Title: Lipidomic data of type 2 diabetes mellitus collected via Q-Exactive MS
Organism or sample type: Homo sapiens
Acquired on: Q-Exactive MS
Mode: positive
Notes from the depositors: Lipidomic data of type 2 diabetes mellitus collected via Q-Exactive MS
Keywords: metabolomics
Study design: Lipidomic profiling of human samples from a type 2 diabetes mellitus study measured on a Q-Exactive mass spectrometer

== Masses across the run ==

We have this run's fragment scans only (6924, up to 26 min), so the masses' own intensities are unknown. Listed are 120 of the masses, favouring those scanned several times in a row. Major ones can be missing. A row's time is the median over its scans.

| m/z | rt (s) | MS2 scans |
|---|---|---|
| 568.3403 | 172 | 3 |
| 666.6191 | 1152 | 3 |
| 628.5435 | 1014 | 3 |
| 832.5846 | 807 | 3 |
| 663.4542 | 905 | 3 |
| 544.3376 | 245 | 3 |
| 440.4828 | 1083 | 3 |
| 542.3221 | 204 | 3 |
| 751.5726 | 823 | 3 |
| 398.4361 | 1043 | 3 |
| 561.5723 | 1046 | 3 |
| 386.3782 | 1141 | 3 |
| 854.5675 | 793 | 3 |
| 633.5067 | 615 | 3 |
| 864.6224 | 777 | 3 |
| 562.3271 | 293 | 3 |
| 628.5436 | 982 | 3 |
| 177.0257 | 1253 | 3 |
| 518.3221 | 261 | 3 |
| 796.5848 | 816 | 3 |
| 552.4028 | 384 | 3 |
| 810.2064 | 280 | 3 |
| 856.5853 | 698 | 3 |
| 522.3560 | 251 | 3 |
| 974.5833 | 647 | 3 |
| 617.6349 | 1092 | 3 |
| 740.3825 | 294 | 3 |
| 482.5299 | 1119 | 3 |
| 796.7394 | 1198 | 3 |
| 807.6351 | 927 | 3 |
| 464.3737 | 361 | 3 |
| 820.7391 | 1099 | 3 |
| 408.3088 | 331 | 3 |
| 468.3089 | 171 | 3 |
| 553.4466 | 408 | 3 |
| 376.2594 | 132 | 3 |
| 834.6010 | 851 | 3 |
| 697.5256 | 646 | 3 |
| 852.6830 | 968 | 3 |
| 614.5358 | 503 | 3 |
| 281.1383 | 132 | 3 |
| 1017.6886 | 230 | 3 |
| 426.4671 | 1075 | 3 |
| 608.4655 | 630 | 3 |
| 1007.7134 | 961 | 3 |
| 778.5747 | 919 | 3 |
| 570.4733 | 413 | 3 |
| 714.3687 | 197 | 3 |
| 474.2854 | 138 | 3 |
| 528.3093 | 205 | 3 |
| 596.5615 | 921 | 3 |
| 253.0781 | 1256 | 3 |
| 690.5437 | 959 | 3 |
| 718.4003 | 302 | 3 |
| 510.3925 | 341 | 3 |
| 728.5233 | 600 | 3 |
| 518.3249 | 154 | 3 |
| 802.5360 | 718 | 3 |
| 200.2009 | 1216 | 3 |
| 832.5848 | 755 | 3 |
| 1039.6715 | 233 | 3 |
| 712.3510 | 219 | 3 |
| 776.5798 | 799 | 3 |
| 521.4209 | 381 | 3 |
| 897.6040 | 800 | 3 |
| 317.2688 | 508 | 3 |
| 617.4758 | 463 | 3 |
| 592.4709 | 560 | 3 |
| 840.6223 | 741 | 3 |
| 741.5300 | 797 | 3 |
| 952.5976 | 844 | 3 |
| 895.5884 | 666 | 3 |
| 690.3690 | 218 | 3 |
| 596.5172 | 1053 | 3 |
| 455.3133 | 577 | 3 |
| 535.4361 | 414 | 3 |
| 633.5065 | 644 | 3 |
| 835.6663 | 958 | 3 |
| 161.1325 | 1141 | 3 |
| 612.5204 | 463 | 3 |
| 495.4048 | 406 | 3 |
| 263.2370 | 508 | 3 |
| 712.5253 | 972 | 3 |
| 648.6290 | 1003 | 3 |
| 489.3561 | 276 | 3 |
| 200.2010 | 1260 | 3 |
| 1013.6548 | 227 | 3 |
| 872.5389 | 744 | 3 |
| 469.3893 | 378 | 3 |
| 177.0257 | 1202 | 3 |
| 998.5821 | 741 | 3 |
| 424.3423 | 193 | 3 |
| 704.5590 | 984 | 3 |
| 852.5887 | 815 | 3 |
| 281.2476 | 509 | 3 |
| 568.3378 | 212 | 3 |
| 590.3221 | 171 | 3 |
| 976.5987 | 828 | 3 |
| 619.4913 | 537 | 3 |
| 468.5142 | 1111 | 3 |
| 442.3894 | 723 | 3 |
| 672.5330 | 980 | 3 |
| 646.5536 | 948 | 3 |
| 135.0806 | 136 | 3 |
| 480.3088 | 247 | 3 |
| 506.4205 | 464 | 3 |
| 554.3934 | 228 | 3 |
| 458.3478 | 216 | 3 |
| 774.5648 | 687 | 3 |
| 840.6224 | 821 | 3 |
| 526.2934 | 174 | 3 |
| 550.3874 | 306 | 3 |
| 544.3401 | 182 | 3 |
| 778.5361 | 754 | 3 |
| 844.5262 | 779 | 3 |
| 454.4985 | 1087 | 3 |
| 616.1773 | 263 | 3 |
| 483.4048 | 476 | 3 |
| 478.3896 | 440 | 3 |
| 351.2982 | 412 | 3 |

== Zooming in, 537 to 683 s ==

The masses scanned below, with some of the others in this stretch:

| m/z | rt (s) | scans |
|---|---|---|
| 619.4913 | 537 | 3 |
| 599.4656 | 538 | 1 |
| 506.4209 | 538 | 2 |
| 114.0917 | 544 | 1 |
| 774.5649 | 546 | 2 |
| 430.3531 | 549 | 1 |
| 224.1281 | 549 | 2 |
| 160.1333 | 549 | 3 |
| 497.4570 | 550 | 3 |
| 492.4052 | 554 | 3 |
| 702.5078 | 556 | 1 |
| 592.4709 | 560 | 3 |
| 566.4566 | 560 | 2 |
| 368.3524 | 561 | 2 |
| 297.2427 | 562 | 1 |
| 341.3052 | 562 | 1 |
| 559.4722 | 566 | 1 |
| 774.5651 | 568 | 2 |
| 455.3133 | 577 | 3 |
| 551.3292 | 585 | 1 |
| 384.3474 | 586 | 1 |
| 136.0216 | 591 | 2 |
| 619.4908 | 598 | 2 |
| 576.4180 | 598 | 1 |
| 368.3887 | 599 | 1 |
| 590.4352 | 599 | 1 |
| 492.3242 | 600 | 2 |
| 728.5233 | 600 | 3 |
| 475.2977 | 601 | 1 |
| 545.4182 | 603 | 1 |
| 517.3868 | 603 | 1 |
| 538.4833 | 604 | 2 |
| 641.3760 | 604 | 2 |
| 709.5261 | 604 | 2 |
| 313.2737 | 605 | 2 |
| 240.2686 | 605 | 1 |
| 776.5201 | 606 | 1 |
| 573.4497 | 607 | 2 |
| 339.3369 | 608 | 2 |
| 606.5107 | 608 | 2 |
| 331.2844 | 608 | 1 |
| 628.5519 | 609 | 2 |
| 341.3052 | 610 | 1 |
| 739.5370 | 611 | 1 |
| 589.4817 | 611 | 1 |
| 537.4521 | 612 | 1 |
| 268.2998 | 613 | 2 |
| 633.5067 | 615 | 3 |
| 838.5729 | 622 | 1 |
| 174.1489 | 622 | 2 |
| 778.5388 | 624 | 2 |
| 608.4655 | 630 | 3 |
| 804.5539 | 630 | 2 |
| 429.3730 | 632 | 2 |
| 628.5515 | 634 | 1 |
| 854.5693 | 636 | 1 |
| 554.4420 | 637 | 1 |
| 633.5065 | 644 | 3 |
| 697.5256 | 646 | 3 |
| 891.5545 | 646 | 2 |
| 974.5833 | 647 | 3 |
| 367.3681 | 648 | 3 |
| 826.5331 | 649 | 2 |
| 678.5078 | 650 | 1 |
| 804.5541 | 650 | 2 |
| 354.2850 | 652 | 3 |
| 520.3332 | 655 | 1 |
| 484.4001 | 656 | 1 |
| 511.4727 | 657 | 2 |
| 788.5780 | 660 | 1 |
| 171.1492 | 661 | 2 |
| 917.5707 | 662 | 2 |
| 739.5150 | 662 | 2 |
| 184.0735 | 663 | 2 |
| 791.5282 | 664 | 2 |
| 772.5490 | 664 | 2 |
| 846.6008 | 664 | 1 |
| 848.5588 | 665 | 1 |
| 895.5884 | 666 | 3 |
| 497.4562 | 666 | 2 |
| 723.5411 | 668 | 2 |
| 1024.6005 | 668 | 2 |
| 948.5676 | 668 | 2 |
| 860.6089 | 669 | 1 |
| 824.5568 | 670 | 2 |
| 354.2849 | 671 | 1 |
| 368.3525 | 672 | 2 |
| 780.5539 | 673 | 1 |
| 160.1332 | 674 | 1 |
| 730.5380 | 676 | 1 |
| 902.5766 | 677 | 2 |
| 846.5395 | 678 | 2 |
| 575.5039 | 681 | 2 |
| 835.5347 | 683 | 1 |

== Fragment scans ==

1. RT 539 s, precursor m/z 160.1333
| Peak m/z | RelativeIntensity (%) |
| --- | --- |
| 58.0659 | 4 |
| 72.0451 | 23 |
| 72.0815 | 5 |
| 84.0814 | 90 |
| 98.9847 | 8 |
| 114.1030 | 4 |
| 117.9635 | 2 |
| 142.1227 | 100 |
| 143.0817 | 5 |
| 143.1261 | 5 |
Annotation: The ion is C8H18NO2+.
Peak assignments:
  142.1227 C8H16NO+ (H2O lost)
  84.0814 C5H10N+ (C3H8O2 lost)
  72.0815 C4H10N+ (C4H8O2 lost)
  72.0451 C3H6NO+ (C5H12O lost)

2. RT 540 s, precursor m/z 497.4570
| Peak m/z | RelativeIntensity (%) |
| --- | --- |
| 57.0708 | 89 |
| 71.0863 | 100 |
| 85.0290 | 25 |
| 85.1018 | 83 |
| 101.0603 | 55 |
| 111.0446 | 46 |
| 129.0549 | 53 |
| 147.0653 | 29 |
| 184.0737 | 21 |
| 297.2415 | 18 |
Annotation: The ion is C31H61O4+. Likely class: Fatty Acyls.
Peak assignments:
  147.0653 C6H11O4+
  129.0549 C6H9O3+
  111.0446 C6H7O2+
  101.0603 C5H9O2+
  85.1018 C6H13+
  85.0290 C4H5O2+
  71.0863 C5H11+
  57.0708 C4H9+

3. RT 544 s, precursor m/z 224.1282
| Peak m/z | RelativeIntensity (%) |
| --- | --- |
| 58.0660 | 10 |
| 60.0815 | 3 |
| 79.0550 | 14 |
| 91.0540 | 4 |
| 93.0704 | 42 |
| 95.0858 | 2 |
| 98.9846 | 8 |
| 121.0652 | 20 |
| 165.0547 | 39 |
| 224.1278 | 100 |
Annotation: The ion is C12H18NO3+.
Peak assignments:
  224.1278 C12H18NO3+ (precursor)
  165.0547 C9H9O3+ (C3H9N lost)
  121.0652 C8H9O+
  95.0858 C7H11+
  93.0704 C7H9+
  91.0540 C7H7+
  79.0550 C6H7+
  60.0815 C3H10N+
  58.0660 C3H8N+
Possible structures for C12H18NO3 [M]+ (probability):
  tyrosine betaine, C[N+](C)(C)C(Cc1ccc(O)cc1)C(=O)O (10%)
  C[N+](C)(C)CC(OC(=O)O)c1ccccc1 (in silico) (5%)
  none of these (85%)

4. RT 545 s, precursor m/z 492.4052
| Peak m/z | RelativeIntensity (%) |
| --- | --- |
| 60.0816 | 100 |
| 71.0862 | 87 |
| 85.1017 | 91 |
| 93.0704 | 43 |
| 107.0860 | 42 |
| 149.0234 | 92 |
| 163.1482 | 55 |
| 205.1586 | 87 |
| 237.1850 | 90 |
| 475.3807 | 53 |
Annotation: The ion is C30H54NO4+.
Peak assignments:
  475.3807 C30H51O4+ (NH3 lost)
  237.1850 C15H25O2+
  205.1586 C14H21O+
  163.1482 C12H19+
  149.0234 C8H5O3+
  107.0860 C8H11+
  93.0704 C7H9+
  85.1017 C6H13+
  71.0862 C5H11+

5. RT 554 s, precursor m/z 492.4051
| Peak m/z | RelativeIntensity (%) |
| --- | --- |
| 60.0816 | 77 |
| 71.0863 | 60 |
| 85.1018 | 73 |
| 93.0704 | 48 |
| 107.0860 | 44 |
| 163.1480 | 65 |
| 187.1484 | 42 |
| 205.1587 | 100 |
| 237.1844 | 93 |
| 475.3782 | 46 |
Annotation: The ion is C30H54NO4+.
Peak assignments:
  205.1587 C14H21O+
  187.1484 C14H19+
  163.1480 C12H19+
  107.0860 C8H11+
  93.0704 C7H9+
  85.1018 C6H13+
  71.0863 C5H11+

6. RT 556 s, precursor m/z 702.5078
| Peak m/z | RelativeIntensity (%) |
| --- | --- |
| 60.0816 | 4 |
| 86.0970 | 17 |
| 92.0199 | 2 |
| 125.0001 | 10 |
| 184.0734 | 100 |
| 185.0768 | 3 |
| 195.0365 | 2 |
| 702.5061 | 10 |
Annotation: [M+H]+ of PC 30:2, C38H72NO8P (rule-based lipid annotation).
Peak assignments:
  702.5061 C38H73NO8P+ (precursor)
  184.0734 C5H15NO4P+
  125.0001 C2H6O4P+
  86.0970 C5H12N+

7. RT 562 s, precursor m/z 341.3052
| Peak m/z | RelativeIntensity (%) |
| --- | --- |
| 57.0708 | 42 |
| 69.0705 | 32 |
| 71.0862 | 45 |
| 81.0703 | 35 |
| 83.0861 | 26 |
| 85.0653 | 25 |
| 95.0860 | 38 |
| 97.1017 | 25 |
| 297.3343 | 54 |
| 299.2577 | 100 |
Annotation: Likely formula C21H40O3 ([M+H]+, ion C21H41O3+).
Peak assignments:
  97.1017 C7H13+
  95.0860 C7H11+
  85.0653 C5H9O+
  83.0861 C6H11+
  81.0703 C6H9+
  71.0862 C5H11+
  69.0705 C5H9+
  57.0708 C4H9+

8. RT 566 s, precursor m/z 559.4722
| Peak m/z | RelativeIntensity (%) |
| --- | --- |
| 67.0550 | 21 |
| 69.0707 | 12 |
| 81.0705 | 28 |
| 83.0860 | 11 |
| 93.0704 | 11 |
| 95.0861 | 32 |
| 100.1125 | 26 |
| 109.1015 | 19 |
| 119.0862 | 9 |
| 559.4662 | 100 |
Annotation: By mass alone: 119.0862 C9H11+, 109.1015 C8H13+, 100.1125 C6H14N+, 95.0861 C7H11+, 93.0704 C7H9+, 83.0860 C6H11+, 81.0705 C6H9+, 67.0550 C5H7+.

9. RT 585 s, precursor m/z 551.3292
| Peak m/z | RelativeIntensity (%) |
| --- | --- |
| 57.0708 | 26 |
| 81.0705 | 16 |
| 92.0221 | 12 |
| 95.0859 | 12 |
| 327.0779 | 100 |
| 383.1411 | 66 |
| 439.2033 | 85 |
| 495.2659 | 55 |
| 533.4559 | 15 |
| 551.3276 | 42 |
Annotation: The ion is C34H48O4P+.

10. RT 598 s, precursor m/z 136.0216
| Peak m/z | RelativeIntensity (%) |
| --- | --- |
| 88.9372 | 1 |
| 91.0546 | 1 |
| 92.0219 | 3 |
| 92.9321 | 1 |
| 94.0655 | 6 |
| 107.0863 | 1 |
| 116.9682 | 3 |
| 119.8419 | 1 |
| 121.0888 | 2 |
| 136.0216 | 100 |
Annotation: No confident match or formula.

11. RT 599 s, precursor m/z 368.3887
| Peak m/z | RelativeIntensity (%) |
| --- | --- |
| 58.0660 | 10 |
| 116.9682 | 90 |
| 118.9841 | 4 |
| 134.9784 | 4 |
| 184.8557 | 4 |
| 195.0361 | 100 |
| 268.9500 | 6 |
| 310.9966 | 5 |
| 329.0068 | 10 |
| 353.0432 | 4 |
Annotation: The ion is C24H50NO+. A better scan would help confirm this. Much of the strong signal is not assigned to this ion.

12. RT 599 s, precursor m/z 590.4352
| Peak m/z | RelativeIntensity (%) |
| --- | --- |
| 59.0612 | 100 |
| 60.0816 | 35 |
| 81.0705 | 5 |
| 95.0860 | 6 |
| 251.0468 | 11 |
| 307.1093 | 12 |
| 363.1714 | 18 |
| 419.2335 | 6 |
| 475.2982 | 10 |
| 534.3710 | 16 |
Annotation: By mass alone: 95.0860 C7H11+, 81.0705 C6H9+.

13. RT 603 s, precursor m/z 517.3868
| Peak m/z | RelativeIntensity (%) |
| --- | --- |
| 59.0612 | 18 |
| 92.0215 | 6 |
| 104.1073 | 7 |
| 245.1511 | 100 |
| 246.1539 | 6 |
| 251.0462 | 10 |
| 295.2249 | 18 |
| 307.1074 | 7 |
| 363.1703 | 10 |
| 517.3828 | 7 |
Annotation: By mass alone: 104.1073 C5H14NO+.

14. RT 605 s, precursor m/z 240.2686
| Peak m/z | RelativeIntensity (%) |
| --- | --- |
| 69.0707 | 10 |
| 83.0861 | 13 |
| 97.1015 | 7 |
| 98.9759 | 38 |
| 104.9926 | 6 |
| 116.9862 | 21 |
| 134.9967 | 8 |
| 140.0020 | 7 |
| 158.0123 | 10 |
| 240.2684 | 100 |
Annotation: Best ion formula, uncertain: C16H34N+. The call may need more than this one scan.

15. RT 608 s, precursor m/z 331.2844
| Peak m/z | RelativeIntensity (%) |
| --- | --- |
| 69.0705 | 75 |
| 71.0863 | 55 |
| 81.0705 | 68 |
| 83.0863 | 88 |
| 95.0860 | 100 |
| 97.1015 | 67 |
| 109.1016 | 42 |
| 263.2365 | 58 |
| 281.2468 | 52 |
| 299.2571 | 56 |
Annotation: Likely formula C19H38O4 ([M+H]+, ion C19H39O4+). Likely class: Fatty Acyls.
Peak assignments:
  109.1016 C8H13+
  97.1015 C7H13+
  95.0860 C7H11+
  83.0863 C6H11+
  81.0705 C6H9+
  71.0863 C5H11+
  69.0705 C5H9+
Possible structures for C19H38O4 [M+H]+ (probability):
  methyl 9,18-dihydroxyoctadecanoate, COC(=O)CCCCCCCC(O)CCCCCCCCCO (18%)
  methyl 10,18-dihydroxyoctadecanoate, COC(=O)CCCCCCCCC(O)CCCCCCCCO (16%)
  methyl 9,10-dihydroxyoctadecanoate, CCCCCCCCC(O)C(O)CCCCCCCC(=O)OC (4%)
  none of these (62%)

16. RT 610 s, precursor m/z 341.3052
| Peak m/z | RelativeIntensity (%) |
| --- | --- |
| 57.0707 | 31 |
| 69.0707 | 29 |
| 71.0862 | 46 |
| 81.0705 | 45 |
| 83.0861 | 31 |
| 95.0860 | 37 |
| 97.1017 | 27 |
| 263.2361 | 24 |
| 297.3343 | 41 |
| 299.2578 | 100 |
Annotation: Likely formula C21H40O3 ([M+H]+, ion C21H41O3+).
Peak assignments:
  97.1017 C7H13+
  95.0860 C7H11+
  83.0861 C6H11+
  81.0705 C6H9+
  71.0862 C5H11+
  69.0707 C5H9+
  57.0707 C4H9+

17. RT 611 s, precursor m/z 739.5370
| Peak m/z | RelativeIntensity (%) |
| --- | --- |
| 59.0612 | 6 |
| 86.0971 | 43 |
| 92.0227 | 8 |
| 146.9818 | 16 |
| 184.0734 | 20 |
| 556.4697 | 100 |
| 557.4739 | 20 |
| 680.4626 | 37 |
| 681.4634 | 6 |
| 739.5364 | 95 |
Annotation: The ion is C39H77N2NaO7P+.

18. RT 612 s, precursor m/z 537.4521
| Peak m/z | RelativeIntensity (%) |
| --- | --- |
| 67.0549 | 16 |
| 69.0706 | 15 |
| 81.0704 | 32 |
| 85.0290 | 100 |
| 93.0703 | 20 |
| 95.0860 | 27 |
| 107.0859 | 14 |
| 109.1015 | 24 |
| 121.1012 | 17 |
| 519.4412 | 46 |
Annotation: Best ion formula, uncertain: C33H61O5+.
Peak assignments:
  121.1012 C9H13+
  109.1015 C8H13+
  107.0859 C8H11+
  95.0860 C7H11+
  93.0703 C7H9+
  85.0290 C4H5O2+
  81.0704 C6H9+
  69.0706 C5H9+
  67.0549 C5H7+

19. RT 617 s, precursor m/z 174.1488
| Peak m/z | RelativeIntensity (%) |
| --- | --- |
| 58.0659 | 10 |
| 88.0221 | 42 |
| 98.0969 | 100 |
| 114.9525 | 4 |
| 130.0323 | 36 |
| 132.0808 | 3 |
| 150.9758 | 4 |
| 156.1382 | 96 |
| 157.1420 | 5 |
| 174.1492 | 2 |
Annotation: The ion is C9H20NO2+.
Peak assignments:
  174.1492 C9H20NO2+ (precursor)
  156.1382 C9H18NO+ (H2O lost)
  98.0969 C6H12N+ (C3H8O2 lost)
  58.0659 C3H8N+

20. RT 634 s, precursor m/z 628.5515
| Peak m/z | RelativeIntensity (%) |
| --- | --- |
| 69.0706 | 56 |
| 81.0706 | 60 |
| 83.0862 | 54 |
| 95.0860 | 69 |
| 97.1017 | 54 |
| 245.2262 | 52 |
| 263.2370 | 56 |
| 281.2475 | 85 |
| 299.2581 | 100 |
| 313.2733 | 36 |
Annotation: Likely formula C37H70O6 ([M+NH4]+, ion C37H74NO6+).
Peak assignments:
  263.2370 C18H31O+
  97.1017 C7H13+
  95.0860 C7H11+
  83.0862 C6H11+
  81.0706 C6H9+
  69.0706 C5H9+

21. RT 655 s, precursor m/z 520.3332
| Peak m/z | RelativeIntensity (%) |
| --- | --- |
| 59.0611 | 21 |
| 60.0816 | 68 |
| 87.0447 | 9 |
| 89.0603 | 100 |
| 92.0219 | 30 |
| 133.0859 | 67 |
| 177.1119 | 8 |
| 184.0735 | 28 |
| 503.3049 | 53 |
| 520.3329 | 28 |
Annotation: The ion is C22H50NO12+.
Peak assignments:
  520.3329 C22H50NO12+ (precursor)
  177.1119 C8H17O4+
  133.0859 C6H13O3+
  89.0603 C4H9O2+
  87.0447 C4H7O2+

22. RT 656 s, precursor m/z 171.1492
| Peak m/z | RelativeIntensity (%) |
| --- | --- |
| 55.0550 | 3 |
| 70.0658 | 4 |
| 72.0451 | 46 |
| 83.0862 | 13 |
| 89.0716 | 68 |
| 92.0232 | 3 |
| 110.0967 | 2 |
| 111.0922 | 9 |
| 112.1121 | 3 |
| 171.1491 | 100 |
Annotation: Likely formula C9H18N2O ([M+H]+, ion C9H19N2O+).
Peak assignments:
  171.1491 C9H19N2O+ (precursor)
  111.0922 C6H11N2+ (C3H8O lost)
  89.0716 C3H9N2O+ (C6H10 lost)
  83.0862 C6H11+ (C3H8N2O lost)
  72.0451 C3H6NO+ (C6H13N lost)
  70.0658 C4H8N+
  55.0550 C4H7+
Possible structures for C9H18N2O [M+H]+ (probability):
  3-Cyclohexyl-1,1-dimethylurea, CN(C)C(=O)NC1CCCCC1 (28%)
  none of these (72%)

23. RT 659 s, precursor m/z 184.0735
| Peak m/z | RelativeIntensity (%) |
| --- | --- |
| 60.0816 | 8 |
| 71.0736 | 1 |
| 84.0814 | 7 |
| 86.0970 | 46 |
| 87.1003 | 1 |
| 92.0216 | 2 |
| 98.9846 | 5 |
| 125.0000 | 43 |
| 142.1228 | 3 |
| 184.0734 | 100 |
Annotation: The ion is C5H15NO4P+.
Peak assignments:
  184.0734 C5H15NO4P+ (precursor)
  125.0000 C2H6O4P+ (C3H9N lost)
  98.9846 H4O4P+ (C5H11N lost)
  86.0970 C5H12N+ (H3PO4 lost)
  84.0814 C5H10N+
  60.0816 C3H10N+

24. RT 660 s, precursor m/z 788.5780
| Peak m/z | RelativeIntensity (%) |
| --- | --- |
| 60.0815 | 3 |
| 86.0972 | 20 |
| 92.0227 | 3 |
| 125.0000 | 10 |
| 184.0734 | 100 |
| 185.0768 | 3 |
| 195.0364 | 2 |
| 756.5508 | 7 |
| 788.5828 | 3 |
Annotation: Best ion formula, uncertain: C43H83NO9P+.
Peak assignments:
  788.5828 C43H83NO9P+ (precursor)
  184.0734 C5H15NO4P+
  125.0000 C2H6O4P+
  86.0972 C5H12N+

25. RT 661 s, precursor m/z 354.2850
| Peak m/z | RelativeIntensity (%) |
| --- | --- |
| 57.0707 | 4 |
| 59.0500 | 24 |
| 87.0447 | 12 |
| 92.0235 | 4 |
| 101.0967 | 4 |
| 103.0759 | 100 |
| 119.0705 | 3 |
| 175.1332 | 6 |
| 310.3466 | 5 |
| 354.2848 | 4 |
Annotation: Likely formula C17H36O6 ([M+NH4]+, ion C17H40NO6+). Likely class: Organooxygen compounds.
Peak assignments:
  354.2848 C17H40NO6+ (precursor)
  175.1332 C9H19O3+
  103.0759 C5H11O2+
  87.0447 C4H7O2+
  59.0500 C3H7O+
Possible structures for C17H36O6 [M+NH4]+ (probability):
  CCCCOCCOCCOCOCCOCCOCCCC (42%)
  none of these (58%)

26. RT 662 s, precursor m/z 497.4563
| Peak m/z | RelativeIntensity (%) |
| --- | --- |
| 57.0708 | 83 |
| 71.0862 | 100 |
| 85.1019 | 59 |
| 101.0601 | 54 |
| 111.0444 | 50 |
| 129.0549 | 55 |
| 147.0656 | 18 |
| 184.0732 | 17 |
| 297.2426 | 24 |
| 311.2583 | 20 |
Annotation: The ion is C31H61O4+. Likely class: Fatty Acyls.
Peak assignments:
  311.2583 C19H35O3+
  147.0656 C6H11O4+
  129.0549 C6H9O3+
  111.0444 C6H7O2+
  101.0601 C5H9O2+
  85.1019 C6H13+
  71.0862 C5H11+
  57.0708 C4H9+

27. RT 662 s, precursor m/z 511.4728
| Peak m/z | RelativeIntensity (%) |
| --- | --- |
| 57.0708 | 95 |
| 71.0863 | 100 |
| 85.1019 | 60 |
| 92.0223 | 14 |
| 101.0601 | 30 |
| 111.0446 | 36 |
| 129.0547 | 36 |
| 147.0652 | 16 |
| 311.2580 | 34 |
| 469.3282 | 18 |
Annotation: The ion is C32H63O4+. Likely class: Fatty Acyls.
Peak assignments:
  147.0652 C6H11O4+
  129.0547 C6H9O3+
  111.0446 C6H7O2+
  101.0601 C5H9O2+
  85.1019 C6H13+
  71.0863 C5H11+
  57.0708 C4H9+

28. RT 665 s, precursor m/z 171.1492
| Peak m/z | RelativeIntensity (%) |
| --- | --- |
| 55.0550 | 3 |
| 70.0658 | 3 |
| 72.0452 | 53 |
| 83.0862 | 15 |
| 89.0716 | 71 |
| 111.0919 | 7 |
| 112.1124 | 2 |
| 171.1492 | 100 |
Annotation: Likely formula C9H18N2O ([M+H]+, ion C9H19N2O+).
Peak assignments:
  171.1492 C9H19N2O+ (precursor)
  111.0919 C6H11N2+ (C3H8O lost)
  89.0716 C3H9N2O+ (C6H10 lost)
  83.0862 C6H11+ (C3H8N2O lost)
  72.0452 C3H6NO+ (C6H13N lost)
  70.0658 C4H8N+
  55.0550 C4H7+
Possible structures for C9H18N2O [M+H]+ (probability):
  3-Cyclohexyl-1,1-dimethylurea, CN(C)C(=O)NC1CCCCC1 (28%)
  none of these (72%)

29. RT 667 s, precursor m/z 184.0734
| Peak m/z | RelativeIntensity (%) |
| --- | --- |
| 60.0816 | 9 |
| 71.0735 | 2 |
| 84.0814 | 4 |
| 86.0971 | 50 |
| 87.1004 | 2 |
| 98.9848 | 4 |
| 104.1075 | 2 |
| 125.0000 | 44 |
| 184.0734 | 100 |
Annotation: The ion is C5H15NO4P+.
Peak assignments:
  184.0734 C5H15NO4P+ (precursor)
  125.0000 C2H6O4P+ (C3H9N lost)
  98.9848 H4O4P+ (C5H11N lost)
  86.0971 C5H12N+ (H3PO4 lost)
  84.0814 C5H10N+
  60.0816 C3H10N+

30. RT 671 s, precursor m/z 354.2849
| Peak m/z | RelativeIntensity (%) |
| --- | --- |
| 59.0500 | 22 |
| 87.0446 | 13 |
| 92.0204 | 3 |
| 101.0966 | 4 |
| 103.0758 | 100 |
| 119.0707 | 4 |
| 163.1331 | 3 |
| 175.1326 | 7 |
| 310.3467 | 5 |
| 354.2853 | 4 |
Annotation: Likely formula C17H36O6 ([M+NH4]+, ion C17H40NO6+). Likely class: Organooxygen compounds.
Peak assignments:
  354.2853 C17H40NO6+ (precursor)
  175.1326 C9H19O3+
  103.0758 C5H11O2+
  101.0966 C6H13O+
  87.0446 C4H7O2+
  59.0500 C3H7O+
Possible structures for C17H36O6 [M+NH4]+ (probability):
  CCCCOCCOCCOCOCCOCCOCCCC (42%)
  none of these (58%)

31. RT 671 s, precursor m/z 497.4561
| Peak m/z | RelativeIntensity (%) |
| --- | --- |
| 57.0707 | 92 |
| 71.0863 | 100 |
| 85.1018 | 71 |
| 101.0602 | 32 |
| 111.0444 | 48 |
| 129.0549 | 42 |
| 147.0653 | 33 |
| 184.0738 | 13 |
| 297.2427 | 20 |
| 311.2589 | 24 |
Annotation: The ion is C31H61O4+. Likely class: Fatty Acyls.
Peak assignments:
  311.2589 C19H35O3+
  297.2427 C18H33O3+
  147.0653 C6H11O4+
  129.0549 C6H9O3+
  111.0444 C6H7O2+
  101.0602 C5H9O2+
  85.1018 C6H13+
  71.0863 C5H11+
  57.0707 C4H9+

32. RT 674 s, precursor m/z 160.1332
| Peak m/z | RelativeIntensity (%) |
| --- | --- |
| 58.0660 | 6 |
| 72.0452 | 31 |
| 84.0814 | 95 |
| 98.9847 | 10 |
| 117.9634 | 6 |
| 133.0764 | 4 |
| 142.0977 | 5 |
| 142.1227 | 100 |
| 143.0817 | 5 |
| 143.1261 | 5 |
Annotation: The ion is C8H18NO2+.
Peak assignments:
  142.1227 C8H16NO+ (H2O lost)
  84.0814 C5H10N+ (C3H8O2 lost)
  72.0452 C3H6NO+ (C5H12O lost)
  58.0660 C3H8N+

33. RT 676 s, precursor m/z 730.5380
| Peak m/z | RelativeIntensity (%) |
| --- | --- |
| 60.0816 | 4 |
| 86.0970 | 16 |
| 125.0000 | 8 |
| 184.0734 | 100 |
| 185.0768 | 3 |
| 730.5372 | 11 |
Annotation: PC 32:2, C40H76NO8P, [M+H]+; phosphatidylcholine by its class-specific fragments. Only the total of carbons and double bonds is known.
Peak assignments:
  730.5372 C40H77NO8P+ (precursor)
  184.0734 C5H15NO4P+
  125.0000 C2H6O4P+
  86.0970 C5H12N+

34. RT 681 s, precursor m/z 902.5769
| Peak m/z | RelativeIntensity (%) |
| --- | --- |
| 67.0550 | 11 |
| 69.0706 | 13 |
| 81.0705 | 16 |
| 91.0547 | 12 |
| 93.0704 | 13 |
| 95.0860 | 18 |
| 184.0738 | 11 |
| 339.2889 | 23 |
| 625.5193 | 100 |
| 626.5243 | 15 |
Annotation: [M+NH4]+ of PI 38:5, C47H81O13P (rule-based lipid annotation). Sum composition; the individual chains are not resolved.
Peak assignments:
  625.5193 C34H74O7P+
  95.0860 C7H11+
  93.0704 C7H9+
  91.0547 C7H7+
  81.0705 C6H9+
  69.0706 C5H9+
  67.0550 C5H7+

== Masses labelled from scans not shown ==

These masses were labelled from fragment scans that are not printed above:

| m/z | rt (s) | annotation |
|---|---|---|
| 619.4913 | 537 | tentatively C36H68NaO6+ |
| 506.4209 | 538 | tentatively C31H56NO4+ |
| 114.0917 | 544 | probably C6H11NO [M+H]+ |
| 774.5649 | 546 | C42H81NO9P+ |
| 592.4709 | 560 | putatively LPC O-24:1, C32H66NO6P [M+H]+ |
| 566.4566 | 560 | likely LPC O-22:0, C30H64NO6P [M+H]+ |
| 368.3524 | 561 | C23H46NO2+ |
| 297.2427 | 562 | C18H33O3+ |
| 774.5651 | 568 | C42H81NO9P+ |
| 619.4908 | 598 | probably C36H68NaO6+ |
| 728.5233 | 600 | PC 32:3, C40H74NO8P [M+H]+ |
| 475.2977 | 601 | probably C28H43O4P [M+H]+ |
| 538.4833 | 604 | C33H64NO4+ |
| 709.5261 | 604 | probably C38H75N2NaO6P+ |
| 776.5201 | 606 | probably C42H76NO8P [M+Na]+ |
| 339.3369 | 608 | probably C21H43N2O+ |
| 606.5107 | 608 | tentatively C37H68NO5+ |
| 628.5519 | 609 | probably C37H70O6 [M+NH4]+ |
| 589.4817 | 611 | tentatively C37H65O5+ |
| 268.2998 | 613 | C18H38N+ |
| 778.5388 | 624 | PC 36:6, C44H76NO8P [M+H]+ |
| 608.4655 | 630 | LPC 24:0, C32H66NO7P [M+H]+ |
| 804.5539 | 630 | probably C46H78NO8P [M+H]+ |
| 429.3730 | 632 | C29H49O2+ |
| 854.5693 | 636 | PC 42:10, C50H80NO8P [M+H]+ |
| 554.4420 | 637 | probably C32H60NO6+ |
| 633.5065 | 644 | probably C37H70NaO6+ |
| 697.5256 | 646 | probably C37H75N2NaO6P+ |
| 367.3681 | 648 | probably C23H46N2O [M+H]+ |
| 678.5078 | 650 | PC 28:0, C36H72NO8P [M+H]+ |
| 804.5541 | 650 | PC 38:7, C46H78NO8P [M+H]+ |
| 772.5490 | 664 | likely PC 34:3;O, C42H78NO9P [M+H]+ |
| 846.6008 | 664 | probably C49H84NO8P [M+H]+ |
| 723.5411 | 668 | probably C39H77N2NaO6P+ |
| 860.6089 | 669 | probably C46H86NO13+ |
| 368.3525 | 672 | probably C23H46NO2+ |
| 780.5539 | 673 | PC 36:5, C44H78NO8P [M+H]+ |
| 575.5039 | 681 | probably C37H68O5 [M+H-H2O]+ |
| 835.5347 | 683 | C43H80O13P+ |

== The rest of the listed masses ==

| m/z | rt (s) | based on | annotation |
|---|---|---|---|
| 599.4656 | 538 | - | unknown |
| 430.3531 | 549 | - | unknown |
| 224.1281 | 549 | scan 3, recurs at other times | C12H18NO3+ (perhaps background, or a peak's tail) |
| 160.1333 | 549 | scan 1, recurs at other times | C8H18NO2+ (perhaps background, or a peak's tail) |
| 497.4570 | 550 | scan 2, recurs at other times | C31H61O4+ (perhaps background, or a peak's tail) |
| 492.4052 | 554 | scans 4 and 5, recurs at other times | C30H54NO4+ (perhaps background, or a peak's tail) |
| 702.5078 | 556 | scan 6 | PC 30:2, C38H72NO8P [M+H]+ |
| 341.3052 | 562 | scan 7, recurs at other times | probably C21H40O3 [M+H]+ (perhaps background, or a peak's tail) |
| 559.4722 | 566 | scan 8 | unknown |
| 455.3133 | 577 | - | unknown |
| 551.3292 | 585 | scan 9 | probably C34H48O4P+ |
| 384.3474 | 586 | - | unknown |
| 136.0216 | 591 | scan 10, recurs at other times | unknown (perhaps background, or a peak's tail) |
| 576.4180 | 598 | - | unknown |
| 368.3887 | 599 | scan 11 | probably C24H50NO+ (the spectrum may be mixed) |
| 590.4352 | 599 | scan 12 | unknown |
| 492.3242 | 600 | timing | probably [M+NH4]+ of the molecule that gives 475.2977 (C28H43O4P) |
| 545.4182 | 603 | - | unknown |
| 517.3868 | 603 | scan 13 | unknown |
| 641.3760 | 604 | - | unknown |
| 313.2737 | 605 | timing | probably [M+H-H2O]+ of the molecule that gives 331.2844 (C19H38O4) |
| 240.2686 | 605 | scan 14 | tentatively C16H34N+ |
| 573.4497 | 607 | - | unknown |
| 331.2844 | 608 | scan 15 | probably C19H38O4 [M+H]+ |
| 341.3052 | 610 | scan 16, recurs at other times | probably C21H40O3 [M+H]+ (perhaps background, or a peak's tail) |
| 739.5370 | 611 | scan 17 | probably C39H77N2NaO7P+ |
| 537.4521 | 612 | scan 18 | tentatively C33H61O5+ |
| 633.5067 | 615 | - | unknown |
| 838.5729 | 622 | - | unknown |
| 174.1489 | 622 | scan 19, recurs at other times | C9H20NO2+ (perhaps background, or a peak's tail) |
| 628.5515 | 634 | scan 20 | probably C37H70O6 [M+NH4]+ |
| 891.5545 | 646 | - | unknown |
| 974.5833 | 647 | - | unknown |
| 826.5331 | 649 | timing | probably [M+Na]+ of the molecule that gives 804.5541 (PC 38:7) |
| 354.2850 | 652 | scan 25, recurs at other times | probably C17H36O6 [M+NH4]+ (perhaps background, or a peak's tail) |
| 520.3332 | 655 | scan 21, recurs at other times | C22H50NO12+ (perhaps background, or a peak's tail) |
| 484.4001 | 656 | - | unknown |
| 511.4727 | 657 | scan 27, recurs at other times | C32H63O4+ (perhaps background, or a peak's tail) |
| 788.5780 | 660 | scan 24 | tentatively C43H83NO9P+ |
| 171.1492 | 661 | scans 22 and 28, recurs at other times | probably C9H18N2O [M+H]+ (perhaps background, or a peak's tail) |
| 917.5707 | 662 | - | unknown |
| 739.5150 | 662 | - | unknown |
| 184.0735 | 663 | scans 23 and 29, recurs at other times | C5H15NO4P+ (perhaps background, or a peak's tail) |
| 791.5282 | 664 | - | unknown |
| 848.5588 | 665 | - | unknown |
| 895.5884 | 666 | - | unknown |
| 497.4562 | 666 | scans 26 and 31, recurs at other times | C31H61O4+ (perhaps background, or a peak's tail) |
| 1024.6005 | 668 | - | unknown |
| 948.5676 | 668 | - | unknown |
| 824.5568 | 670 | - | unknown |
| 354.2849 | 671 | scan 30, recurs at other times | probably C17H36O6 [M+NH4]+ (perhaps background, or a peak's tail) |
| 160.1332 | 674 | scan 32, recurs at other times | C8H18NO2+ (perhaps background, or a peak's tail) |
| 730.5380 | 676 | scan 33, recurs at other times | PC 32:2, C40H76NO8P [M+H]+ (perhaps background, or a peak's tail) |
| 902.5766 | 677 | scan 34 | PI 38:5, C47H81O13P [M+NH4]+ |
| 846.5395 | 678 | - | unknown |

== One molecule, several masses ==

- At 601 s, 2 masses probably come from one molecule, C28H43O4P: 475.2977 [M+H]+ and 492.3242 [M+NH4]+.
- At 608 s, 2 masses probably come from one molecule, C19H38O4: 331.2844 [M+H]+ and 313.2737 [M+H-H2O]+.
- At 650 s, 2 masses probably come from one molecule, PC 38:7 (C46H78NO8P): 804.5541 [M+H]+ and 826.5331 [M+Na]+.